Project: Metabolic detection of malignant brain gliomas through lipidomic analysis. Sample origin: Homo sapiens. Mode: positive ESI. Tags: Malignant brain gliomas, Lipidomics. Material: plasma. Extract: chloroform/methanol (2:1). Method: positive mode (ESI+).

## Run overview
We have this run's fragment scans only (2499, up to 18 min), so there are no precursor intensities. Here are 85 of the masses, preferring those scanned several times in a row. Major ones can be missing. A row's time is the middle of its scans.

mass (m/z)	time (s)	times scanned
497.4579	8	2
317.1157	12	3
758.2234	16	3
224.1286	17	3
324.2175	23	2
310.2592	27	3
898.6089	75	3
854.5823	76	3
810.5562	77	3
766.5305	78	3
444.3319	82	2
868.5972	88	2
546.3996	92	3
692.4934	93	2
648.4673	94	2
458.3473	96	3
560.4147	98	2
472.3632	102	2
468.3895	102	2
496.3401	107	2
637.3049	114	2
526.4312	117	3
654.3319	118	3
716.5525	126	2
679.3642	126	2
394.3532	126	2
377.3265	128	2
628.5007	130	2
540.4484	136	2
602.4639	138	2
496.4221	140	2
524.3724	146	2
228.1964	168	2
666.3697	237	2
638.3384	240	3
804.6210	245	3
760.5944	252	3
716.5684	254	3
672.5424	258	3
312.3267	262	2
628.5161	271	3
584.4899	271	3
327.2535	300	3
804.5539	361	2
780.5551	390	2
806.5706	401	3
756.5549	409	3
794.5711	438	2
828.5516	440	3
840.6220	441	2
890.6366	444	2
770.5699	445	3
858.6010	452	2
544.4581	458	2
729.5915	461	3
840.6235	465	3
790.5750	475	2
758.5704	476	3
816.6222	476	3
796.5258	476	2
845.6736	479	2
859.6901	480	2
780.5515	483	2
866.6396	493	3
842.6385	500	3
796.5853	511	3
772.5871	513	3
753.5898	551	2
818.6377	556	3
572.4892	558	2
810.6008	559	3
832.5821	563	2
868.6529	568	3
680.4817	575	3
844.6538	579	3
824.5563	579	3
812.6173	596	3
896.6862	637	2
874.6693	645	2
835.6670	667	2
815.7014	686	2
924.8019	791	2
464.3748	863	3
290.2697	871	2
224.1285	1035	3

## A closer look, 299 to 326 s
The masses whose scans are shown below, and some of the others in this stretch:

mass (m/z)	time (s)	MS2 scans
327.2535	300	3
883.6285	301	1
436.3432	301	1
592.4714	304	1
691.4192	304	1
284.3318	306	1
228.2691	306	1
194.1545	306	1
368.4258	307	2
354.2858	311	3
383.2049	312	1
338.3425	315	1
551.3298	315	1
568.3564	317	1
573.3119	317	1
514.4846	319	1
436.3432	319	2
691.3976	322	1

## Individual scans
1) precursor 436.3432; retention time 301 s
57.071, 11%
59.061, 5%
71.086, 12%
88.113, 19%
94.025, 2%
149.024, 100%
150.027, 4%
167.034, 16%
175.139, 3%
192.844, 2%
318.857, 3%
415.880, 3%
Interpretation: C26H46NO4+; most likely C26H42O4 as [M+NH4]+. No structure assigned. Class: Benzene and substituted derivatives.
Peak formulas, by exact mass: 167.034: C8H7O4+; 149.024: C8H5O3+; 71.086: C5H11+; 57.071: C4H9+
Possible structures for C26H42O4 [M+NH4]+ (probability): Dinonyl phthalate, CCCCCCCCCOC(=O)c1ccccc1C(=O)OCCCCCCCCC, p=0.11; Octyl decyl phthalate, CCCCCCCCCCOC(=O)c1ccccc1C(=O)OCCCCCCCC, p=0.05; 1-O-heptyl 2-O-undecyl benzene-1,2-dicarboxylate, CCCCCCCCCCCOC(=O)c1ccccc1C(=O)OCCCCCCC, p=0.04; bis(2-ethylheptyl) benzene-1,2-dicarboxylate, CCCCCC(CC)COC(=O)c1ccccc1C(=O)OCC(CC)CCCCC, p=0.03; something else, p=0.77

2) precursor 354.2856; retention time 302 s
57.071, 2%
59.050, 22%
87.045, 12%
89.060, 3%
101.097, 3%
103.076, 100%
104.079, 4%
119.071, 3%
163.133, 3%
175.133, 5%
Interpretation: C17H40NO6+; most likely C17H36O6 as [M+NH4]+. No structure assigned. Class: Organooxygen compounds.
Peak formulas, by exact mass: 175.133: C9H19O3+; 103.076: C5H11O2+; 87.045: C4H7O2+; 59.050: C3H7O+
Possible structures for C17H36O6 [M+NH4]+ (probability): CCCCOCCOCCOCOCCOCCOCCCC, p=0.42; something else, p=0.58

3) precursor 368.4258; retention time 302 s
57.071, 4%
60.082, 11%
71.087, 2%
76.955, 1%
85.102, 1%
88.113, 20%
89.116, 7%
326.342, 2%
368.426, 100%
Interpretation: Ion formula C25H54N+; adduct and structure open. Class: Organonitrogen compounds.
Peak formulas, by exact mass: 368.426: C25H54N+ precursor; 88.113: C5H14N+; 85.102: C6H13+; 71.087: C5H11+; 60.082: C3H10N+; 57.071: C4H9+
Possible structures for C25H54N [M]+ (probability): docosyl(trimethyl)azanium, CCCCCCCCCCCCCCCCCCCCCC[N+](C)(C)C, p=0.14; diethyl-icosyl-methylazanium, CCCCCCCCCCCCCCCCCCCC[N+](C)(CC)CC, p=0.05; something else, p=0.81

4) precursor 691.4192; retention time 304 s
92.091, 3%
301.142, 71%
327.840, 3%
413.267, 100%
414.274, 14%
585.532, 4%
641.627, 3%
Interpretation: C40H60NaO8+; most likely C40H60O8 as [M+Na]+. No structure assigned.
Peak formulas, by exact mass: 414.274: C24H39NaO4+•; 413.267: C24H38NaO4+; 301.142: C16H22NaO4+

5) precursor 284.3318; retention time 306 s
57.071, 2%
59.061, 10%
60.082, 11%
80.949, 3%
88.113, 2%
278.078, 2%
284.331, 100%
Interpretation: Ion formula C19H42N+; adduct and structure open. Class: Organonitrogen compounds.
Peak formulas, by exact mass: 284.331: C19H42N+ precursor; 88.113: C5H14N+ (loss of C14H28); 60.082: C3H10N+; 57.071: C4H9+

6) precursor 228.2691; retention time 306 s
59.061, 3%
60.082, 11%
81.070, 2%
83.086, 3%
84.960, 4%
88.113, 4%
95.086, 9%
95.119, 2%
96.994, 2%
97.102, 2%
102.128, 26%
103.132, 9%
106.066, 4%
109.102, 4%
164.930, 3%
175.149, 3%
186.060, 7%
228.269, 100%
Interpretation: Ion formula C15H34N+; adduct and structure open.

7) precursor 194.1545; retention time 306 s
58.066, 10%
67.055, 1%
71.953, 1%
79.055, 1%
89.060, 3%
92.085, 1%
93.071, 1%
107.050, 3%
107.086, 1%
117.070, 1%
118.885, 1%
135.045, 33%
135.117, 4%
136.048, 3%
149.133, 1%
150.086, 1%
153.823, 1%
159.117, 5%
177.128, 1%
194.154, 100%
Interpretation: C12H20NO+; most likely C12H19NO as [M+H]+. No structure assigned.

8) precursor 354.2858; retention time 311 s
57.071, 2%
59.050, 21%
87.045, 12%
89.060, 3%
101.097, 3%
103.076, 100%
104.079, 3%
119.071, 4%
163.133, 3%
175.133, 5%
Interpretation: C17H40NO6+; most likely C17H36O6 as [M+NH4]+. No structure assigned. Class: Organooxygen compounds.
Peak formulas, by exact mass: 175.133: C9H19O3+; 103.076: C5H11O2+; 87.045: C4H7O2+; 59.050: C3H7O+
Possible structures for C17H36O6 [M+NH4]+ (probability): CCCCOCCOCCOCOCCOCCOCCCC, p=0.42; something else, p=0.58

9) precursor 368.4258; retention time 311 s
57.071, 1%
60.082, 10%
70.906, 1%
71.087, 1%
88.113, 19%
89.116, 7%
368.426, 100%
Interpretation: Ion formula C25H54N+; adduct and structure open. Class: Organonitrogen compounds.
Peak formulas, by exact mass: 368.426: C25H54N+ precursor; 88.113: C5H14N+; 71.087: C5H11+; 60.082: C3H10N+; 57.071: C4H9+
Possible structures for C25H54N [M]+ (probability): docosyl(trimethyl)azanium, CCCCCCCCCCCCCCCCCCCCCC[N+](C)(C)C, p=0.14; diethyl-icosyl-methylazanium, CCCCCCCCCCCCCCCCCCCC[N+](C)(CC)CC, p=0.05; something else, p=0.81

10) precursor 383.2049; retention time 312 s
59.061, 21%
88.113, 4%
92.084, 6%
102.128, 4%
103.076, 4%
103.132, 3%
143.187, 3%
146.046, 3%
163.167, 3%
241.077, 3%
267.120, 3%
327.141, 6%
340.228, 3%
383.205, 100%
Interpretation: Ion formula probably C18H32NaO7+. This spectrum alone may not be enough to confirm it.

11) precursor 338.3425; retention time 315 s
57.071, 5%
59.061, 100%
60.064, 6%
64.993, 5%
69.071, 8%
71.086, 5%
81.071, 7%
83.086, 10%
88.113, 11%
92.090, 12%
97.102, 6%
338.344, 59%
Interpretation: Ion formula C22H44NO+; adduct and structure open. This scan alone may not settle the call. Much of the strong signal is not assigned to this ion.

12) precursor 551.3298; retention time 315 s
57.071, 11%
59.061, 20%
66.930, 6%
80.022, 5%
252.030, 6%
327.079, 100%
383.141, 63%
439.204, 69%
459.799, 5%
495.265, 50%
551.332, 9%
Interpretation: [M+H]+ of C34H47O4P; best candidate, uncertain: bis(2,4-ditert-butylphenyl) phenyl phosphate, CC(C)(C)c1ccc(OP(=O)(Oc2ccccc2)Oc2ccc(C(C)(C)C)cc2C(C)(C)C)c(C(C)(C)C)c1. Class: Organic phosphoric acids and derivatives.
Peak formulas, by exact mass: 551.332: C34H48O4P+ precursor; 439.204: C26H32O4P+ (loss of C8H16); 383.141: C22H24O4P+ (loss of C12H24); 327.079: C18H16O4P+; 57.071: C4H9+
Possible structures for C34H47O4P [M+H]+ (probability): bis(2,4-ditert-butylphenyl) phenyl phosphate, CC(C)(C)c1ccc(OP(=O)(Oc2ccccc2)Oc2ccc(C(C)(C)C)cc2C(C)(C)C)c(C(C)(C)C)c1, p=0.67; something else, p=0.33

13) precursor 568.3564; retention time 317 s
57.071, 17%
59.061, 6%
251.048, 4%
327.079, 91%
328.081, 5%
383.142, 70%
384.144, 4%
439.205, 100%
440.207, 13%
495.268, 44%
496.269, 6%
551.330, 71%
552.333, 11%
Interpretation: Elutes with scan 12, and together they fit one molecule, C34H47O4P, as [M+H]+ there and [M+NH4]+ here. The ion is then C34H51NO4P+.
Peak formulas, by exact mass: 551.330: C34H48O4P+ (loss of NH3); 495.268: C30H40O4P+ (loss of C4H11N); 439.205: C26H32O4P+ (loss of C8H19N); 383.142: C22H24O4P+ (loss of C12H27N); 327.079: C18H16O4P+; 57.071: C4H9+
Possible structures for C34H47O4P [M+NH4]+ (probability): bis(2,4-ditert-butylphenyl) phenyl phosphate, CC(C)(C)c1ccc(OP(=O)(Oc2ccccc2)Oc2ccc(C(C)(C)C)cc2C(C)(C)C)c(C(C)(C)C)c1, p=0.44; CC(C)(C)c1ccc(OP(=O)(Oc2ccc(C(C)(C)C)cc2)Oc2ccc(C(C)(C)C)cc2C(C)(C)C)cc1 (in silico), p=0.04; something else, p=0.52

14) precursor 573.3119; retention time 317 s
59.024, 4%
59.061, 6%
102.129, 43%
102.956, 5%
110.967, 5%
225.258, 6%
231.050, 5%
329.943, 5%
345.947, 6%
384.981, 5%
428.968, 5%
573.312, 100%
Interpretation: Comes out with scan 12, and together they fit one molecule, C34H47O4P, as [M+H]+ there and [M+Na]+ here. So this ion is probably C34H47NaO4P+.

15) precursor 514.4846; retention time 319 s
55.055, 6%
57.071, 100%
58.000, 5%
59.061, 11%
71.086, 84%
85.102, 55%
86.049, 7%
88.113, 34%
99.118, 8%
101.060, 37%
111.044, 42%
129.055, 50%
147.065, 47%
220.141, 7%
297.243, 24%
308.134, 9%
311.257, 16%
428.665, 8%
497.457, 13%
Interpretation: Ion formula C31H64NO4+; adduct and structure open. Class: Fatty Acyls.
Peak formulas, by exact mass: 497.457: C31H61O4+ (loss of NH3); 147.065: C6H11O4+; 129.055: C6H9O3+; 111.044: C6H7O2+; 101.060: C5H9O2+; 99.118: C7H15+; 85.102: C6H13+; 71.086: C5H11+; 57.071: C4H9+; 55.055: C4H7+

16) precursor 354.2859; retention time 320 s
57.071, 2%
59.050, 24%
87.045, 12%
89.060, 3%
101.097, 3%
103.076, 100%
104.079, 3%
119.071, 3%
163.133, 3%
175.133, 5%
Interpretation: C17H40NO6+; most likely C17H36O6 as [M+NH4]+. No structure assigned. Class: Organooxygen compounds.
Peak formulas, by exact mass: 175.133: C9H19O3+; 103.076: C5H11O2+; 87.045: C4H7O2+; 59.050: C3H7O+
Possible structures for C17H36O6 [M+NH4]+ (probability): CCCCOCCOCCOCOCCOCCOCCCC, p=0.42; something else, p=0.58

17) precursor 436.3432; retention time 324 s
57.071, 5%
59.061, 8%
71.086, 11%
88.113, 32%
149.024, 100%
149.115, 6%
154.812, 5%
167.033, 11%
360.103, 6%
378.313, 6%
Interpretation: Ion formula C26H46NO4+; adduct and structure open. Class: Benzene and substituted derivatives.
Peak formulas, by exact mass: 149.024: C8H5O3+; 71.086: C5H11+; 57.071: C4H9+

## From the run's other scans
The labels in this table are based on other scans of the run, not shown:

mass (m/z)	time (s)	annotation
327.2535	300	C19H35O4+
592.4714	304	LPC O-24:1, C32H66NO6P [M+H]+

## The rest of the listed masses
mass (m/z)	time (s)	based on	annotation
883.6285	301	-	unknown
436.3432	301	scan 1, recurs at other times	probably C26H42O4 [M+NH4]+ (perhaps background, or a peak's tail)
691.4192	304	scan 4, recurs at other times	probably C40H60O8 [M+Na]+ (perhaps background, or a peak's tail)
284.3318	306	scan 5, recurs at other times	C19H42N+ (perhaps background, or a peak's tail)
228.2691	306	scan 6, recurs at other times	probably C15H34N+ (perhaps background, or a peak's tail)
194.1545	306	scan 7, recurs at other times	probably C12H19NO [M+H]+ (perhaps background, or a peak's tail)
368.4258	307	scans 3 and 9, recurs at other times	C25H54N+ (perhaps background, or a peak's tail)
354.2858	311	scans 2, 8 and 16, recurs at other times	probably C17H36O6 [M+NH4]+ (perhaps background, or a peak's tail)
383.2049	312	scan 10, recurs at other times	tentatively C18H32NaO7+ (perhaps background, or a peak's tail)
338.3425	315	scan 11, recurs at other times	probably C22H44NO+ (the spectrum may be mixed) (perhaps background, or a peak's tail)
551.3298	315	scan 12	tentatively bis(2,4-ditert-butylphenyl) phenyl phosphate, C34H47O4P [M+H]+, usually a lab contaminant
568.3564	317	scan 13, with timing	probably [M+NH4]+ of the molecule that gives 551.3298 (tentatively bis(2,4-ditert-butylphenyl) phenyl phosphate), usually a lab contaminant
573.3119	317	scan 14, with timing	probably [M+Na]+ of the molecule that gives 551.3298 (tentatively bis(2,4-ditert-butylphenyl) phenyl phosphate), usually a lab contaminant
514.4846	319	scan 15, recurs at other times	C31H64NO4+ (perhaps background, or a peak's tail)
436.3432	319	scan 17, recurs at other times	C26H46NO4+ (perhaps background, or a peak's tail)
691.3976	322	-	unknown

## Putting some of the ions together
- At 315 s, 3 masses probably come from one molecule, tentatively bis(2,4-ditert-butylphenyl) phenyl phosphate (C34H47O4P), usually a lab contaminant: 551.3298 [M+H]+, 573.3119 [M+Na]+ and 568.3564 [M+NH4]+.